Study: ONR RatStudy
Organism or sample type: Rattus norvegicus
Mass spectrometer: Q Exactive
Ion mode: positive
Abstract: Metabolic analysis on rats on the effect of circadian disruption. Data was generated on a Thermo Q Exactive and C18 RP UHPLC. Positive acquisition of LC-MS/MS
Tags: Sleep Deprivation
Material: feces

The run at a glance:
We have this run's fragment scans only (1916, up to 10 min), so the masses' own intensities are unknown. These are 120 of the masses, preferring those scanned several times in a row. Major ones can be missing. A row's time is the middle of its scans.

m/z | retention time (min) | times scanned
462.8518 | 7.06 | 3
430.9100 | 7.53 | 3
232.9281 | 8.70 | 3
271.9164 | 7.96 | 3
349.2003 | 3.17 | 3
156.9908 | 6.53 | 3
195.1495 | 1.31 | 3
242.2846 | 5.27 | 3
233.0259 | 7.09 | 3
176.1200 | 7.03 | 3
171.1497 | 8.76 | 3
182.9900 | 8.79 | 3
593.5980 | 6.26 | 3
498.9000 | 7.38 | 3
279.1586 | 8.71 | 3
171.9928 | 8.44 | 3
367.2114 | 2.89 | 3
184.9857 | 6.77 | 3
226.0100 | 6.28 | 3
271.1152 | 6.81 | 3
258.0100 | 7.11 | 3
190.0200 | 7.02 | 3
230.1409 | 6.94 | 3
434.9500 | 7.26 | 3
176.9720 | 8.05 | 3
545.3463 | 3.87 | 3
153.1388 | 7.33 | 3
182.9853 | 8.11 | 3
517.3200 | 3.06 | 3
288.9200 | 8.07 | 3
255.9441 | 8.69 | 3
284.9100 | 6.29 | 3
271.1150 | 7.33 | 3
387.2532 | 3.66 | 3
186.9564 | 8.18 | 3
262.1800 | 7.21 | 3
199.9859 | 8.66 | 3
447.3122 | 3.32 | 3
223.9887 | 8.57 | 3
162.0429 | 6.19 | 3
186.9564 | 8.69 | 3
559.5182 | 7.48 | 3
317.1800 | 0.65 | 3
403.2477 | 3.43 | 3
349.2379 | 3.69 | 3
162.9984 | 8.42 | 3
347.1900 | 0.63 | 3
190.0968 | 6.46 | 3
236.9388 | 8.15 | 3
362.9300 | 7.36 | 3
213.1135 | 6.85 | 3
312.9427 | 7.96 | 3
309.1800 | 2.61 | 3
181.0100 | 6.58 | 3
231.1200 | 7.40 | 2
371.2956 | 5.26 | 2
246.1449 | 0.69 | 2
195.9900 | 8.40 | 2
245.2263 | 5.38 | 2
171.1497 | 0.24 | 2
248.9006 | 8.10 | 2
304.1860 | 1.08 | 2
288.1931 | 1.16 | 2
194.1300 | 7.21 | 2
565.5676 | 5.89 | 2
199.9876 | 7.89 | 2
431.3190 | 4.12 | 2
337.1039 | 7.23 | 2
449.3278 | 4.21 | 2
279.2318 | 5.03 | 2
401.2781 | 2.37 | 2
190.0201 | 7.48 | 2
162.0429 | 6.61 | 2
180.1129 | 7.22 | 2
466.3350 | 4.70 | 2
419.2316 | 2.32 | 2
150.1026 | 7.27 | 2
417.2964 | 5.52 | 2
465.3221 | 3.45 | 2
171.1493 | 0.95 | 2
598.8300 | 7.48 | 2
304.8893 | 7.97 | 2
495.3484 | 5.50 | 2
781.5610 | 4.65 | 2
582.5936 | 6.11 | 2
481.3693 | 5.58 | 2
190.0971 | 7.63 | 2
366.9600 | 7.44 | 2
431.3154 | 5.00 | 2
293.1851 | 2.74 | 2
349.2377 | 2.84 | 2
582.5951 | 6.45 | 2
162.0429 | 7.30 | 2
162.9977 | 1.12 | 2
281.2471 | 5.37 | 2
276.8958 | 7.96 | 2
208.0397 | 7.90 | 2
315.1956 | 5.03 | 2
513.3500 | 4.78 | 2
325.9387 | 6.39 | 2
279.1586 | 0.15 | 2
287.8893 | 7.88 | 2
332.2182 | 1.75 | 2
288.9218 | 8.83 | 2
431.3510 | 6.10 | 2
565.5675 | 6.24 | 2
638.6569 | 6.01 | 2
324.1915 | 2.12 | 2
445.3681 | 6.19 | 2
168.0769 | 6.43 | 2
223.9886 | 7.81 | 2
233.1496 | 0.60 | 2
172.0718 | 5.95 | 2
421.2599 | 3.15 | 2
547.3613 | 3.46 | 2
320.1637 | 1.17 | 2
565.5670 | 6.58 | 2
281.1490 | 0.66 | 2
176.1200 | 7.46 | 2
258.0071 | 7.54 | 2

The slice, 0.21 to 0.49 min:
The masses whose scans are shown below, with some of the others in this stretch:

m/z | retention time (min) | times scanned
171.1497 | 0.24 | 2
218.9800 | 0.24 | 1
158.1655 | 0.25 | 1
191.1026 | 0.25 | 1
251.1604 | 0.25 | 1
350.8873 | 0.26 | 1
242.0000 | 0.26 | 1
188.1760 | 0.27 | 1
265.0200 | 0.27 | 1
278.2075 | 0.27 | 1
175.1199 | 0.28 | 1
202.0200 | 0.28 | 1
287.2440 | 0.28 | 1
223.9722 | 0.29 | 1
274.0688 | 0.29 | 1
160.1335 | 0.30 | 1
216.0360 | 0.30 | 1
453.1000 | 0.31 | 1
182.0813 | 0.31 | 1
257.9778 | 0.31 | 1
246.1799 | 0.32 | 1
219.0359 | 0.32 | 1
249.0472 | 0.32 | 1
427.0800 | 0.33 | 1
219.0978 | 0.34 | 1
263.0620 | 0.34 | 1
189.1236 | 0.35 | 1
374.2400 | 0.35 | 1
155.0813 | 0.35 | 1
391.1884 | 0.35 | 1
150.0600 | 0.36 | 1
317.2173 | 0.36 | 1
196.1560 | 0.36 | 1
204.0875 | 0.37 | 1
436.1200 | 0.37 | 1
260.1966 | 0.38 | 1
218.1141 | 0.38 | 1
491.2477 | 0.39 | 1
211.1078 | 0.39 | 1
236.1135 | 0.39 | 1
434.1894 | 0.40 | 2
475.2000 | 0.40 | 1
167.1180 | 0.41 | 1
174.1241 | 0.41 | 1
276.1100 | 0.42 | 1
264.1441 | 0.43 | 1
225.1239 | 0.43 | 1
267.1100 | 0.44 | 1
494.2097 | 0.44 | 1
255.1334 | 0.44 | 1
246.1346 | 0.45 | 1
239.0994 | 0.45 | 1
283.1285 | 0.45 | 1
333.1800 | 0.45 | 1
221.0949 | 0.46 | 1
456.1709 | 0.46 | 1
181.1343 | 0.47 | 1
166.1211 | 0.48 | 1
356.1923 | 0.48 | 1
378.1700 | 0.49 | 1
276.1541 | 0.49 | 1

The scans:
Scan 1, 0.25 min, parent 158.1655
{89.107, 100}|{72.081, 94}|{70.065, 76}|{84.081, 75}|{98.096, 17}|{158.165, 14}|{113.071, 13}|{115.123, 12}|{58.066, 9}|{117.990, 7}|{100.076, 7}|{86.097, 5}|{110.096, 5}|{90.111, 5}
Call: Ion C8H20N3+, likely [M+H]+ of C8H19N3; structure open. Class: Organonitrogen compounds.
Annotated peaks:
58.066 C3H8N+ (C5H12N2 lost)
70.065 C4H8N+ (C4H12N2 lost)
72.081 C4H10N+ (C4H10N2 lost)
84.081 C5H10N+ (C3H10N2 lost)
86.097 C5H12N+ (C3H8N2 lost)
89.107 C4H13N2+ (C4H7N lost)
98.096 C6H12N+ (C2H8N2 lost)
115.123 C6H15N2+ (C2H5N lost)
158.165 precursor
Structure candidates for C8H19N3 [M+H]+, most likely first:
NCC=CCNCCCCN (in silico), p=15%
CNCCCNCC=CCN (in silico), p=3%
none of these, p=82%

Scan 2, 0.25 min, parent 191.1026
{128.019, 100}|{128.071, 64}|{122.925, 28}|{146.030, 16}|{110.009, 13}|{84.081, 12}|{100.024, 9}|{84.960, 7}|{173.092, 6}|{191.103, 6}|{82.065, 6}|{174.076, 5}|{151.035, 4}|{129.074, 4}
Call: Ion C7H15N2O4+, likely [M+H]+ of C7H14N2O4; structure open. Some main peaks are unassigned, so the spectrum may be mixed.

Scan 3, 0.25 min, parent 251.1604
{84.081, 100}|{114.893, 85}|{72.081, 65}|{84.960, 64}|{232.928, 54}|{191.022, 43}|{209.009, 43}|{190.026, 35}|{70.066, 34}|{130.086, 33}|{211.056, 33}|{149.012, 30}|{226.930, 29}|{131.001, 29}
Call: Ion formula C10H23N2O5+; adduct and structure open. A better scan would help confirm this. Some main peaks are unassigned, so the spectrum may be mixed.

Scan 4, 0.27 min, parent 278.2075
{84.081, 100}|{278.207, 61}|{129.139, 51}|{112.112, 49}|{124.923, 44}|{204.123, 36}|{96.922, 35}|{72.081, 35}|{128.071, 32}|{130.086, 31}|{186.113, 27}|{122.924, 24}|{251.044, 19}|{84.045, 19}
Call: Ion C12H28N3O4+, likely [M+H]+ of C12H27N3O4; structure open.
Annotated peaks:
72.081 C4H10N+
84.045 C4H6NO+
84.081 C5H10N+ (C7H18N2O4 lost)
112.112 C7H14N+ (C5H14N2O4 lost)
128.071 C6H10NO2+
129.139 C7H17N2+ (C5H11NO4 lost)
130.086 C6H12NO2+ (C6H16N2O2 lost)
186.113 C9H16NO3+
204.123 C9H18NO4+ (C3H10N2 lost)
278.207 precursor
Structure candidates for C12H27N3O4 [M+H]+, most likely first:
NCCCNCCCCNCC(=O)C(O)C(O)CO (in silico), p=7%
NCCCNCCCCNC(=O)CC(O)C(O)CO (in silico), p=5%
none of these, p=88%

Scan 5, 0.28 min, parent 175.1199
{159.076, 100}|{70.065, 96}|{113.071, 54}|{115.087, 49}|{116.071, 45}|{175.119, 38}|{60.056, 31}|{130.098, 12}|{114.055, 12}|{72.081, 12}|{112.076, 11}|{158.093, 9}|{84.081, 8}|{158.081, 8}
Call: Ion formula C6H15N4O2+; adduct and structure open. Class: Carboxylic acids and derivatives. May be an in-source fragment.
Annotated peaks:
70.065 C4H8N+ (C2H7N3O2 lost)
72.081 C4H10N+ (C2H5N3O2 lost)
84.081 C5H10N+ (CH5N3O2 lost)
113.071 C5H9N2O+ (CH6N2O lost)
114.055 C5H8NO2+ (CH7N3 lost)
115.087 C5H11N2O+ (CH4N2O lost)
116.071 C5H10NO2+ (CH5N3 lost)
130.098 C5H12N3O+ (CH3NO lost)
158.093 C6H12N3O2+ (NH3 lost)
175.119 precursor

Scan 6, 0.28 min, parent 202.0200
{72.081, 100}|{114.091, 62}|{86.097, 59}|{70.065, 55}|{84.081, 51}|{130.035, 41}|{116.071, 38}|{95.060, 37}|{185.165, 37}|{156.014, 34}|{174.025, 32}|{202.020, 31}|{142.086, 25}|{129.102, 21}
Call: Mass differences fit CO to 174.025, CH2O2 to 156.014. No confident formula. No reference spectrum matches.

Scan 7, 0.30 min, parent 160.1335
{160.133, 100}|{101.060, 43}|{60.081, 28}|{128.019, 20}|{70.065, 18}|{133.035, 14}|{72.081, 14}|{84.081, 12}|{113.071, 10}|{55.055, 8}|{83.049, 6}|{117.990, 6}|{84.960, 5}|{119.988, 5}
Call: Ion formula C8H18NO2+; adduct and structure open.
Annotated peaks:
55.055 C4H7+ (C4H11NO2 lost)
60.081 C3H10N+ (C5H8O2 lost)
70.065 C4H8N+ (C4H10O2 lost)
72.081 C4H10N+ (C4H8O2 lost)
83.049 C5H7O+
84.081 C5H10N+ (C3H8O2 lost)
101.060 C5H9O2+ (C3H9N lost)
160.133 precursor

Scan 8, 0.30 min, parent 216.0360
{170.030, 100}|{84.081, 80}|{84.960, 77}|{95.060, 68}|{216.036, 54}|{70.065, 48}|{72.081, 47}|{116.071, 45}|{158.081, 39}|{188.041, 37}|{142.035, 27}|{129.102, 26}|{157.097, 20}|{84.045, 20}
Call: Mass differences fit CO to 188.041, CH2O2 to 170.030, C2H2O3 to 142.035. No confident formula. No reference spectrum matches.

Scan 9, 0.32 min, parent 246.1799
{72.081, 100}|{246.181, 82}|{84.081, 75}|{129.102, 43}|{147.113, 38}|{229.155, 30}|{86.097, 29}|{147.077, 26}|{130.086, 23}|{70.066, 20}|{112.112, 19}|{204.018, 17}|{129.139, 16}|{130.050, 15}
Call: Ion C11H24N3O3+, likely [M+H]+ of C11H23N3O3; structure open. Class: Carboxylic acids and derivatives.
Annotated peaks:
70.066 C4H8N+ (C7H16N2O3 lost)
72.081 C4H10N+ (C7H14N2O3 lost)
84.081 C5H10N+ (C6H14N2O3 lost)
86.097 C5H12N+ (C6H12N2O3 lost)
112.112 C7H14N+ (C4H10N2O3 lost)
129.102 C6H13N2O+ (C5H11NO2 lost)
129.139 C7H17N2+ (C4H7NO3 lost)
130.050 C5H8NO3+ (C6H16N2 lost)
130.086 C6H12NO2+ (C5H12N2O lost)
147.077 C5H11N2O3+ (C6H13N lost)
147.113 C6H15N2O2+ (C5H9NO lost)
229.155 C11H21N2O3+ (NH3 lost)
246.181 precursor
Structure candidates for C11H23N3O3 [M+H]+, most likely first:
N8-succinylspermidine, NCCCNCCCCNC(=O)CCC(=O)O, p=45%
none of these, p=55%

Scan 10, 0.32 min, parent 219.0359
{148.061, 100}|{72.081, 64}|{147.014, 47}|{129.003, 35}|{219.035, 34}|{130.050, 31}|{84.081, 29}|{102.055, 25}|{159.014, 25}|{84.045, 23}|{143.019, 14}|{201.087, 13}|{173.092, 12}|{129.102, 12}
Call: Mass differences fit C2H4O2 to 159.014. Fragments with one fitting formula: 84.045 C4H6NO+. Possible markers: 84.045 (glutamate or glutamine fragment). No confident formula. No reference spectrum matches.

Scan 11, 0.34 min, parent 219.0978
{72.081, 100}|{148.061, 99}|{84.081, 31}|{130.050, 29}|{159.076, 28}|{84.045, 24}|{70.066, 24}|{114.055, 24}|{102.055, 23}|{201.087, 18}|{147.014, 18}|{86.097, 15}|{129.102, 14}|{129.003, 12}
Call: Ion C8H15N2O5+, likely [M+H]+ of C8H14N2O5; structure open. Class: Carboxylic acids and derivatives.
Annotated peaks:
70.066 C4H8N+ (C4H7NO5 lost)
72.081 C4H10N+ (C4H5NO5 lost)
84.045 C4H6NO+ (C4H9NO4 lost)
84.081 C5H10N+ (C3H5NO5 lost)
86.097 C5H12N+ (C3H3NO5 lost)
102.055 C4H8NO2+ (C4H7NO3 lost)
114.055 C5H8NO2+ (C3H7NO3 lost)
129.102 C6H13N2O+ (C2H2O4 lost)
130.050 C5H8NO3+ (C3H7NO2 lost)
148.061 C5H10NO4+ (C3H5NO lost)
159.076 C6H11N2O3+ (C2H4O2 lost)
201.087 C8H13N2O4+ (H2O lost)
Structure candidates for C8H14N2O5 [M+H]+, most likely first:
Alanine glutamate, CC(N)C(=O)NC(CCC(=O)O)C(=O)O, p=47%
none of these, p=53%

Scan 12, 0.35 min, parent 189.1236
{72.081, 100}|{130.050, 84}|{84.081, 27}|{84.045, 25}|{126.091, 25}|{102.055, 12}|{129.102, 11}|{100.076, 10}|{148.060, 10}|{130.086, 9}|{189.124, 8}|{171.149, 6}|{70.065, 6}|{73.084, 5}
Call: Ion formula C8H17N2O3+; adduct and structure open. May be an in-source fragment.
Annotated peaks:
70.065 C4H8N+ (C4H9NO3 lost)
72.081 C4H10N+ (C4H7NO3 lost)
84.045 C4H6NO+ (C4H11NO2 lost)
84.081 C5H10N+ (C3H7NO3 lost)
100.076 C5H10NO+ (C3H7NO2 lost)
102.055 C4H8NO2+ (C4H9NO lost)
126.091 C7H12NO+ (CH5NO2 lost)
129.102 C6H13N2O+ (C2H4O2 lost)
130.050 C5H8NO3+ (C3H9N lost)
130.086 C6H12NO2+ (C2H5NO lost)
189.124 precursor

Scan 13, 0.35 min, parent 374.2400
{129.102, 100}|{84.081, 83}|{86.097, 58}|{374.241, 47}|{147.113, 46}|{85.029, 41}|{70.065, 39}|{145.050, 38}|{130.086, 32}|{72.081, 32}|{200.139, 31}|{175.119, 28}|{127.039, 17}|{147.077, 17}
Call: [M+H]+ of C16H31N5O5; a weak lead is asparagylleucyllysine, CC(C)CC(NC(=O)C(N)CC(N)=O)C(=O)NC(CCCCN)C(=O)O or something close to it. Class: Polypeptides.
Annotated peaks:
70.065 C4H8N+
72.081 C4H10N+
84.081 C5H10N+
85.029 C4H5O2+
86.097 C5H12N+
127.039 C6H7O3+
129.102 C6H13N2O+
130.086 C6H12NO2+
145.050 C6H9O4+
147.077 C5H11N2O3+
147.113 C6H15N2O2+
175.119 C6H15N4O2+ (C10H17NO3 lost)
200.139 C9H18N3O2+ (C7H14N2O3 lost)
374.241 precursor
Structure candidates for C16H31N5O5 [M+H]+, most likely first:
asparagylleucyllysine, CC(C)CC(NC(=O)C(N)CC(N)=O)C(=O)NC(CCCCN)C(=O)O, p=21%
asparagylisoleucyllysine, CCC(C)C(NC(=O)C(N)CC(N)=O)C(=O)NC(CCCCN)C(=O)O, p=7%
none of these, p=72%

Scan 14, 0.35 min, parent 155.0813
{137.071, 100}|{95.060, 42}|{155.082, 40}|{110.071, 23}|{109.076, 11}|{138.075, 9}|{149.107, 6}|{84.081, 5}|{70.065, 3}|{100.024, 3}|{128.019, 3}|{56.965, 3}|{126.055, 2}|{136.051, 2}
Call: Ion C7H11N2O2+, likely [M+H]+ of C7H10N2O2; structure open.
Annotated peaks:
84.081 C5H10N+ (C2HNO2 lost)
95.060 C5H7N2+ (C2H4O2 lost)
109.076 C6H9N2+ (CH2O2 lost)
137.071 C7H9N2O+ (H2O lost)
155.082 precursor
Structure candidates for C7H10N2O2 [M+H]+, most likely first:
3-(1-methylimidazol-4-yl)propanoic acid, Cn1cnc(CCC(=O)O)c1, p=13%
none of these, p=87%

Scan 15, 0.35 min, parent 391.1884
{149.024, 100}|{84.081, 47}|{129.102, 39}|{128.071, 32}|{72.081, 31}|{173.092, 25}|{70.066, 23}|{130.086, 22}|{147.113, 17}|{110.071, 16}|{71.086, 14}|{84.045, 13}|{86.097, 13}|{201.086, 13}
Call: Fragments with one fitting formula: 147.113 C6H15N2O2+, 86.097 C5H12N+, 84.081 C5H10N+, 84.045 C4H6NO+, 72.081 C4H10N+, 71.086 C5H11+, 70.066 C4H8N+. Possible markers: 84.081 (lysine or pipecolate immonium), 70.066 (proline immonium). No confident formula. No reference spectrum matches.

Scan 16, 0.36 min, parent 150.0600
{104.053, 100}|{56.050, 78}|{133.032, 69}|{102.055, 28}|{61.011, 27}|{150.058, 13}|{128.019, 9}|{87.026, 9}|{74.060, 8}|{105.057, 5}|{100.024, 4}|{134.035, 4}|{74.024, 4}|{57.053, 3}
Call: Ion C5H12NO2S+, likely [M+H]+ of C5H11NO2S; structure open. Class: Carboxylic acids and derivatives.
Annotated peaks:
56.050 C3H6N+ (C2H6O2S lost)
61.011 C2H5S+ (C3H7NO2 lost)
74.024 C2H4NO2+ (C3H8S lost)
74.060 C3H8NO+ (C2H4OS lost)
87.026 C4H7S+ (CH5NO2 lost)
102.055 C4H8NO2+ (CH4S lost)
104.053 C4H10NS+ (CH2O2 lost)
133.032 C5H9O2S+ (NH3 lost)
150.058 precursor
Structure candidates for C5H11NO2S [M+H]+, most likely first:
Methionine, CSCCC(N)C(=O)O, p=15%
none of these, p=85%

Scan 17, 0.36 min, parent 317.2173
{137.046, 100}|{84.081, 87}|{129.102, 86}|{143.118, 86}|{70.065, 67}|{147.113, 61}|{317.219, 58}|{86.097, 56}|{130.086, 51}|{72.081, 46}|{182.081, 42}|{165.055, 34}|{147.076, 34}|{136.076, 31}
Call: Ion C14H29N4O4+, likely [M+H]+ of C14H28N4O4; structure open. Class: Polypeptides.
Annotated peaks:
70.065 C4H8N+
72.081 C4H10N+
84.081 C5H10N+
86.097 C5H12N+
129.102 C6H13N2O+ (C8H16N2O3 lost)
130.086 C6H12NO2+ (C8H17N3O2 lost)
136.076 C8H10NO+
137.046 C5H5N4O+
143.118 C7H15N2O+ (C7H14N2O3 lost)
147.076 C5H11N2O3+ (C9H18N2O lost)
147.113 C6H15N2O2+ (C8H14N2O2 lost)
165.055 C9H9O3+
317.219 precursor
Structure candidates for C14H28N4O4 [M+H]+, most likely first:
glycylisoleucyllysine, CCC(C)C(NC(=O)CN)C(=O)NC(CCCCN)C(=O)O, p=6%
leucylglycyllysine, CC(C)CC(N)C(=O)NCC(=O)NC(CCCCN)C(=O)O, p=3%
isoleucylglycyllysine, CCC(C)C(N)C(=O)NCC(=O)NC(CCCCN)C(=O)O, p=3%
none of these, p=88%

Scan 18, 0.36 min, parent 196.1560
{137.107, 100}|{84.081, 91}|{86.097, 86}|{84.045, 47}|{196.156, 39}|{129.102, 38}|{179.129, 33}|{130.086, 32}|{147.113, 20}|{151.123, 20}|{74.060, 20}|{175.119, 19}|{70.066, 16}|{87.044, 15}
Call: Ion formula C9H18N5+; adduct and structure open.
Annotated peaks:
70.066 C4H8N+ (C5H10N4 lost)
84.081 C5H10N+ (C4H8N4 lost)
86.097 C5H12N+ (C4H6N4 lost)
137.107 C8H13N2+ (CH5N3 lost)
179.129 C9H15N4+ (NH3 lost)
196.156 precursor
Structure candidates for C9H17N5 [M+H]+, most likely first:
2-[4-(5-methyl-1H-imidazol-4-yl)butyl]guanidine, Cc1[nH]cnc1CCCCN=C(N)N, p=15%
N=C(N)NCCCCCc1cnc[nH]1 (in silico), p=12%
none of these, p=73%

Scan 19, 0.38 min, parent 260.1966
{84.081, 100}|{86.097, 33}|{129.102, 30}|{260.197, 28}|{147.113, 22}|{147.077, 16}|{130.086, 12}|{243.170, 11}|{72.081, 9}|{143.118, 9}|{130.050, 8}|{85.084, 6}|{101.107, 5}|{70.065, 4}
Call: H-Lys-Leu-OH, CC(C)CC(NC(=O)C(N)CCCCN)C(=O)O or a close isomer (C12H25N3O3, [M+H]+). Class: Carboxylic acids and derivatives.
Annotated peaks:
72.081 C4H10N+ (C8H16N2O3 lost)
84.081 C5H10N+ (C7H16N2O3 lost)
86.097 C5H12N+ (C7H14N2O3 lost)
101.107 C5H13N2+ (C7H13NO3 lost)
129.102 C6H13N2O+ (C6H13NO2 lost)
130.050 C5H8NO3+ (C7H18N2 lost)
130.086 C6H12NO2+ (C6H14N2O lost)
143.118 C7H15N2O+ (C5H11NO2 lost)
147.077 C5H11N2O3+ (C7H15N lost)
147.113 C6H15N2O2+ (C6H11NO lost)
243.170 C12H23N2O3+ (NH3 lost)
260.197 precursor
Structure candidates for C12H25N3O3 [M+H]+, most likely first:
H-Lys-Leu-OH, CC(C)CC(NC(=O)C(N)CCCCN)C(=O)O, p=46%
Lysyl-Isoleucine, CCC(C)C(NC(=O)C(N)CCCCN)C(=O)O, p=4%
none of these, p=50%

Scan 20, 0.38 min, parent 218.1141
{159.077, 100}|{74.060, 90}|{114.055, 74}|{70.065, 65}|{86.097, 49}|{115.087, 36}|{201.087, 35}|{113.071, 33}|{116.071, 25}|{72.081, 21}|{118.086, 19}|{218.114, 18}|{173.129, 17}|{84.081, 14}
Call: Formula C8H15N3O4, ion [M+H]+. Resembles Acetylcitrulline (CC(=O)NC(CCCNC(N)=O)C(=O)O) but not peak for peak; possibly an isomer. Belongs to Organic acids and derivatives / Carboxylic acids and derivatives.
Annotated peaks:
70.065 C4H8N+ (C4H8N2O4 lost)
113.071 C5H9N2O+ (C3H7NO3 lost)
114.055 C5H8NO2+ (C3H8N2O2 lost)
115.087 C5H11N2O+ (C3H5NO3 lost)
159.077 C6H11N2O3+ (C2H5NO lost)
201.087 C8H13N2O4+ (NH3 lost)
218.114 precursor

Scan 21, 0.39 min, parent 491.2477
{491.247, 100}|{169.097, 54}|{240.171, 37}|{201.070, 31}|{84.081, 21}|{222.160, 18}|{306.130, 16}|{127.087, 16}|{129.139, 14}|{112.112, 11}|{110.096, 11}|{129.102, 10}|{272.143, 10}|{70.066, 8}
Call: Fragments with one fitting formula: 129.139 C7H17N2+, 112.112 C7H14N+, 110.096 C7H12N+, 84.081 C5H10N+, 70.066 C4H8N+. Possible markers: 84.081 (lysine or pipecolate immonium). No confident formula. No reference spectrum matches.

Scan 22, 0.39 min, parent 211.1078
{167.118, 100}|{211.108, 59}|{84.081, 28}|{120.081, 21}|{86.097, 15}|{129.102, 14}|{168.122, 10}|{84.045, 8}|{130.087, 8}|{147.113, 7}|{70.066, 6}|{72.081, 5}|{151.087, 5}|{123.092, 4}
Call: Ion formula C10H15N2O3+; adduct and structure open.
Annotated peaks:
70.066 C4H8N+ (C6H7NO3 lost)
72.081 C4H10N+ (C6H5NO3 lost)
84.045 C4H6NO+ (C6H9NO2 lost)
84.081 C5H10N+ (C5H5NO3 lost)
86.097 C5H12N+ (C5H3NO3 lost)
120.081 C8H10N+ (C2H5NO3 lost)
123.092 C7H11N2+ (C3H4O3 lost)
129.102 C6H13N2O+ (C4H2O2 lost)
130.087 C6H12NO2+ (C4H3NO lost)
151.087 C8H11N2O+ (C2H4O2 lost)
167.118 C9H15N2O+ (CO2 lost)
211.108 precursor

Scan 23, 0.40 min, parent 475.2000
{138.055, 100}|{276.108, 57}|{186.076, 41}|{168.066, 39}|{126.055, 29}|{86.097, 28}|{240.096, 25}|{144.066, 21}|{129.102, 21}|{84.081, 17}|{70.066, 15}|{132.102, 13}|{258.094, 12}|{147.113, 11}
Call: Fragments with one fitting formula: 147.113 C6H15N2O2+, 144.066 C6H10NO3+, 86.097 C5H12N+, 84.081 C5H10N+, 70.066 C4H8N+. Possible markers: 86.097 (leucine or isoleucine immonium), 84.081 (lysine or pipecolate immonium). No confident formula. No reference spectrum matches.

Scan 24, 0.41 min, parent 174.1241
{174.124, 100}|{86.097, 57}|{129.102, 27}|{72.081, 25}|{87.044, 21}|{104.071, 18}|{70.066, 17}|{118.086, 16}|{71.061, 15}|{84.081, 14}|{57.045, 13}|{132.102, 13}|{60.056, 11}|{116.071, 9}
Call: Ion C7H16N3O2+, likely [M+H]+ of C7H15N3O2; structure open. Class: Carboxylic acids and derivatives.
Annotated peaks:
57.045 C2H5N2+ (C5H11NO2 lost)
70.066 C4H8N+ (C3H8N2O2 lost)
71.061 C3H7N2+ (C4H9NO2 lost)
72.081 C4H10N+ (C3H6N2O2 lost)
84.081 C5H10N+ (C2H6N2O2 lost)
86.097 C5H12N+ (C2H4N2O2 lost)
87.044 C4H7O2+ (C3H9N3 lost)
104.071 C4H10NO2+ (C3H6N2 lost)
116.071 C5H10NO2+ (C2H6N2 lost)
118.086 C5H12NO2+ (C2H4N2 lost)
129.102 C6H13N2O+ (CH3NO lost)
132.102 C6H14NO2+ (CH2N2 lost)
174.124 precursor
Structure candidates for C7H15N3O2 [M+H]+, most likely first:
CN=C(NC)NCCCC(=O)O (in silico), p=12%
none of these, p=88%

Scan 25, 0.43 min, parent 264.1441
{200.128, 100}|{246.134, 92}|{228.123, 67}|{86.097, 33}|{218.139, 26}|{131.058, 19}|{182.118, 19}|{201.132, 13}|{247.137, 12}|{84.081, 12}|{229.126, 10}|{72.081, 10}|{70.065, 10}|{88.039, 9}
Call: Ion C11H22NO6+, likely [M+H]+ of C11H21NO6; structure open. Class: Carboxylic acids and derivatives.
Annotated peaks:
70.065 C4H8N+ (C7H14O6 lost)
72.081 C4H10N+ (C7H12O6 lost)
84.081 C5H10N+ (C6H12O6 lost)
86.097 C5H12N+ (C6H10O6 lost)
88.039 C3H6NO2+ (C8H16O4 lost)
182.118 C10H16NO2+
200.128 C10H18NO3+ (CH2O2 + H2O lost)
218.139 C10H20NO4+ (CH2O2 lost)
228.123 C11H18NO4+ (2 H2O lost)
246.134 C11H20NO5+ (H2O lost)
Structure candidates for C11H21NO6 [M+H]+, most likely first:
CC(C)CC(NCC(=O)C(O)C(O)CO)C(=O)O, p=19%
CC(C)CC(NCC1(O)OCC(O)C1O)C(=O)O (in silico), p=6%
none of these, p=75%

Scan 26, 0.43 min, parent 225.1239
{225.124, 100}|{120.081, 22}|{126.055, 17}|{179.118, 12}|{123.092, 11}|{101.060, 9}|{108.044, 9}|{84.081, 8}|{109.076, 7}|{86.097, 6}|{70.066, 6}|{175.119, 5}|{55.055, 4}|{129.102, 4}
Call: Ion formula C11H17N2O3+; adduct and structure open.
Annotated peaks:
55.055 C4H7+ (C7H10N2O3 lost)
70.066 C4H8N+ (C7H9NO3 lost)
84.081 C5H10N+ (C6H7NO3 lost)
86.097 C5H12N+ (C6H5NO3 lost)
101.060 C5H9O2+ (C6H8N2O lost)
108.044 C6H6NO+ (C5H11NO2 lost)
109.076 C6H9N2+ (C5H8O3 lost)
120.081 C8H10N+ (C3H7NO3 lost)
123.092 C7H11N2+ (C4H6O3 lost)
126.055 C6H8NO2+ (C5H9NO lost)
129.102 C6H13N2O+ (C5H4O2 lost)
179.118 C10H15N2O+ (CH2O2 lost)
225.124 precursor

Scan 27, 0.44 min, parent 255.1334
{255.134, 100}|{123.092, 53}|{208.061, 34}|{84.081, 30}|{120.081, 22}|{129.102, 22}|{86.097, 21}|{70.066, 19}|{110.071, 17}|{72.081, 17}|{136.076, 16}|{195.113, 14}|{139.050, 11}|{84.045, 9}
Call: Tentative composition C12H19N2O4+. A better scan would help confirm this.
Annotated peaks:
70.066 C4H8N+ (C8H11NO4 lost)
72.081 C4H10N+ (C8H9NO4 lost)
84.045 C4H6NO+ (C8H13NO3 lost)
84.081 C5H10N+ (C7H9NO4 lost)
86.097 C5H12N+ (C7H7NO4 lost)
120.081 C8H10N+ (C4H9NO4 lost)
123.092 C7H11N2+ (C5H8O4 lost)
129.102 C6H13N2O+ (C6H6O3 lost)
136.076 C8H10NO+ (C4H9NO3 lost)
139.050 C6H7N2O2+ (C6H12O2 lost)
195.113 C10H15N2O2+ (C2H4O2 lost)
255.134 precursor

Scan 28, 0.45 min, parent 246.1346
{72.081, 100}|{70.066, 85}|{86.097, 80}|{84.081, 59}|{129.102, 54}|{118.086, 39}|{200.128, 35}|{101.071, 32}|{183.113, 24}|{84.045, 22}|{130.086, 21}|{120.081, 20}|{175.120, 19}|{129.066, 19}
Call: Elutes with scan 25, and together they fit one molecule, C11H21NO6, as [M+H]+ there and [M+H-H2O]+ here. The ion is then C11H20NO5+.
Annotated peaks:
70.066 C4H8N+ (C7H12O5 lost)
72.081 C4H10N+ (C7H10O5 lost)
84.045 C4H6NO+ (C7H14O4 lost)
84.081 C5H10N+ (C6H10O5 lost)
86.097 C5H12N+ (C6H8O5 lost)
118.086 C5H12NO2+ (C6H8O3 lost)
120.081 C8H10N+
130.086 C6H12NO2+ (C5H8O3 lost)
200.128 C10H18NO3+ (CH2O2 lost)

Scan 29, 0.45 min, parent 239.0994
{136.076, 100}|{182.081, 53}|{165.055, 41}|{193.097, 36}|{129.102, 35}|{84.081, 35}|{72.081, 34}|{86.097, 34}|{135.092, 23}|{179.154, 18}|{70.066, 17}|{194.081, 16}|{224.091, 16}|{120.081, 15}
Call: Fragments with one fitting formula: 86.097 C5H12N+, 84.081 C5H10N+, 72.081 C4H10N+, 70.066 C4H8N+. Possible markers: 86.097 (leucine or isoleucine immonium), 84.081 (lysine or pipecolate immonium), 70.066 (proline immonium). No confident formula. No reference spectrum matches.

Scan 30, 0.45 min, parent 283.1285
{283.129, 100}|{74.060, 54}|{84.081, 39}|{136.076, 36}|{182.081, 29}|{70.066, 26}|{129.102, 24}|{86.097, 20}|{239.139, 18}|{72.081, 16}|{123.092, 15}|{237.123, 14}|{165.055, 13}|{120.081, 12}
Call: [M+H]+ of C13H18N2O5; probably Thr-Tyr, CC(O)C(N)C(=O)NC(Cc1ccc(O)cc1)C(=O)O or a near isomer. Class: Carboxylic acids and derivatives.
Annotated peaks:
70.066 C4H8N+
72.081 C4H10N+
74.060 C3H8NO+
84.081 C5H10N+ (C8H9NO5 lost)
86.097 C5H12N+ (C8H7NO5 lost)
120.081 C8H10N+ (C5H9NO5 lost)
123.092 C7H11N2+ (C6H8O5 lost)
129.102 C6H13N2O+ (C7H6O4 lost)
136.076 C8H10NO+ (C5H9NO4 lost)
165.055 C9H9O3+ (C4H10N2O2 lost)
182.081 C9H12NO3+ (C4H7NO2 lost)
237.123 C12H17N2O3+ (CH2O2 lost)
239.139 C12H19N2O3+ (CO2 lost)
283.129 precursor

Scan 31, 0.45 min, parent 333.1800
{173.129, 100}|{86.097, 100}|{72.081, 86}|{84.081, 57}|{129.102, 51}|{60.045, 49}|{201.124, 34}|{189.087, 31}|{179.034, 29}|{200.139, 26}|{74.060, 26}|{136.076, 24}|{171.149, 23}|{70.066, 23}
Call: Fragments with one fitting formula: 86.097 C5H12N+, 84.081 C5H10N+, 74.060 C3H8NO+, 72.081 C4H10N+, 70.066 C4H8N+, 60.045 C2H6NO+. Possible markers: 86.097 (leucine or isoleucine immonium), 84.081 (lysine or pipecolate immonium), 70.066 (proline immonium). Formula candidates: C18H25N2O4+, score 0.16. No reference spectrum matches.

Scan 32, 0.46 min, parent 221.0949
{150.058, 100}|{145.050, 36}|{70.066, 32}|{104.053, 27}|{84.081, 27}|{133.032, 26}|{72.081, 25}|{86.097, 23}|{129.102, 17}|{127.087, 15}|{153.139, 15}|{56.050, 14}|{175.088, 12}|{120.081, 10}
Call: Ion C8H17N2O3S+, likely [M+H]+ of C8H16N2O3S; structure open. Class: Carboxylic acids and derivatives.
Annotated peaks:
56.050 C3H6N+ (C5H11NO3S lost)
70.066 C4H8N+ (C4H9NO3S lost)
72.081 C4H10N+ (C4H7NO3S lost)
84.081 C5H10N+ (C3H7NO3S lost)
86.097 C5H12N+ (C3H5NO3S lost)
104.053 C4H10NS+ (C4H7NO3 lost)
120.081 C8H10N+
127.087 C6H11N2O+ (C2H6O2S lost)
129.102 C6H13N2O+ (C2H4O2S lost)
133.032 C5H9O2S+ (C3H8N2O lost)
150.058 C5H12NO2S+ (C3H5NO lost)

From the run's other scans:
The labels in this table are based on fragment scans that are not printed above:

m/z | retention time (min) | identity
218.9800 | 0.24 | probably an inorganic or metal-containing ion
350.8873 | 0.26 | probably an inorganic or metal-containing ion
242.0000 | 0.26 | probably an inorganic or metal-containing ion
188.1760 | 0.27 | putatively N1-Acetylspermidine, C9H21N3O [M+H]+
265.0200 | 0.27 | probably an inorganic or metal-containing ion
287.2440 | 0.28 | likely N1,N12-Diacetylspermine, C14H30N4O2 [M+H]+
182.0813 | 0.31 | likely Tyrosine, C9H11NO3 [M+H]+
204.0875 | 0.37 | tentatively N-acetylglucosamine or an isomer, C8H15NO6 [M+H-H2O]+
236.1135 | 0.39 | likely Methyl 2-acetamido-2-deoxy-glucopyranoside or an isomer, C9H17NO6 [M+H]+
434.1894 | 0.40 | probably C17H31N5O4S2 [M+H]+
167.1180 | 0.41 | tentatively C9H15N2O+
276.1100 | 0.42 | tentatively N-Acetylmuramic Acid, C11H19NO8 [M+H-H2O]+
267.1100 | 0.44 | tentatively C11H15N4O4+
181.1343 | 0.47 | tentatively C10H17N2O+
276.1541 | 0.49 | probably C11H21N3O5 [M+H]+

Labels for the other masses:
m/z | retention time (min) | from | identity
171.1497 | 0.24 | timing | probably [M+H-NH3]+ of the molecule that gives 188.1760 (putatively N1-Acetylspermidine)
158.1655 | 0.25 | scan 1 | probably C8H19N3 [M+H]+
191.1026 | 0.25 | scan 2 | probably C7H14N2O4 [M+H]+ (the spectrum may be mixed)
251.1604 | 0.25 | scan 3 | probably C10H23N2O5+ (the spectrum may be mixed)
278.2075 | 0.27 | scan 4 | probably C12H27N3O4 [M+H]+
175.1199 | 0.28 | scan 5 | C6H15N4O2+
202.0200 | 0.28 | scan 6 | unknown
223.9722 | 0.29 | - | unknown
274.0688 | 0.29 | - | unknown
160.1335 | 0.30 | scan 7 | C8H18NO2+
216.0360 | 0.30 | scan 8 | unknown
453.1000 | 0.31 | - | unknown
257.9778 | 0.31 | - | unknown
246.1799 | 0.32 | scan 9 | probably C11H23N3O3 [M+H]+
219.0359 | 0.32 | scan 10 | unknown
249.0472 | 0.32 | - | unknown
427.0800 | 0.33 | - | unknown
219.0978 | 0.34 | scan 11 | probably C8H14N2O5 [M+H]+
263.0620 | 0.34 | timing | probably [M+2Na-H]+ of the molecule that gives 219.0978 (C8H14N2O5)
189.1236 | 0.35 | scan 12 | C8H17N2O3+
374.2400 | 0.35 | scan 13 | tentatively asparagylleucyllysine or an isomer, C16H31N5O5 [M+H]+
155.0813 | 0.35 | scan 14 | probably C7H10N2O2 [M+H]+
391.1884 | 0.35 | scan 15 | unknown
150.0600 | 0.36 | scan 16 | probably C5H11NO2S [M+H]+
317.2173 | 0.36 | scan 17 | probably C14H28N4O4 [M+H]+
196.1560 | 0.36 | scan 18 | C9H18N5+
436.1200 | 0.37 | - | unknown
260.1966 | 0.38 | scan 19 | H-Lys-Leu-OH or an isomer, C12H25N3O3 [M+H]+
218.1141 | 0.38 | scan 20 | tentatively Acetylcitrulline or an isomer, C8H15N3O4 [M+H]+
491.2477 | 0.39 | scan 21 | unknown
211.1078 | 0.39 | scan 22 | C10H15N2O3+
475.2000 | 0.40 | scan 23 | unknown
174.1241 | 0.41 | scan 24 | probably C7H15N3O2 [M+H]+
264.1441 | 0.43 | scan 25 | probably C11H21NO6 [M+H]+
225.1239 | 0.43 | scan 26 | C11H17N2O3+
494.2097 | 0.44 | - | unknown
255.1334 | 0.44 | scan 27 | tentatively C12H19N2O4+
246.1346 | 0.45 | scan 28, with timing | probably [M+H-H2O]+ of the molecule that gives 264.1441 (C11H21NO6)
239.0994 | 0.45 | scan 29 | unknown
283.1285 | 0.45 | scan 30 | likely Thr-Tyr or an isomer, C13H18N2O5 [M+H]+
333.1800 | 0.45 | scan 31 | unknown
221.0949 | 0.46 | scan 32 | probably C8H16N2O3S [M+H]+
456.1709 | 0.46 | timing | probably [M+Na]+ of the molecule that gives 434.1894 (C17H31N5O4S2)
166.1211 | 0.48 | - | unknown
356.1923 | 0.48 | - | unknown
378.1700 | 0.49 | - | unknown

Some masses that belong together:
- At 0.27 min, 2 masses probably come from one molecule, putatively N1-Acetylspermidine (C9H21N3O): 188.1760 [M+H]+ and 171.1497 [M+H-NH3]+.
- At 0.34 min, 2 masses probably come from one molecule, C8H14N2O5: 219.0978 [M+H]+ and 263.0620 [M+2Na-H]+.
- At 0.40 min, 2 masses probably come from one molecule, C17H31N5O4S2: 434.1894 [M+H]+ and 456.1709 [M+Na]+.
- At 0.43 min, 2 masses probably come from one molecule, C11H21NO6: 264.1441 [M+H]+ and 246.1346 [M+H-H2O]+.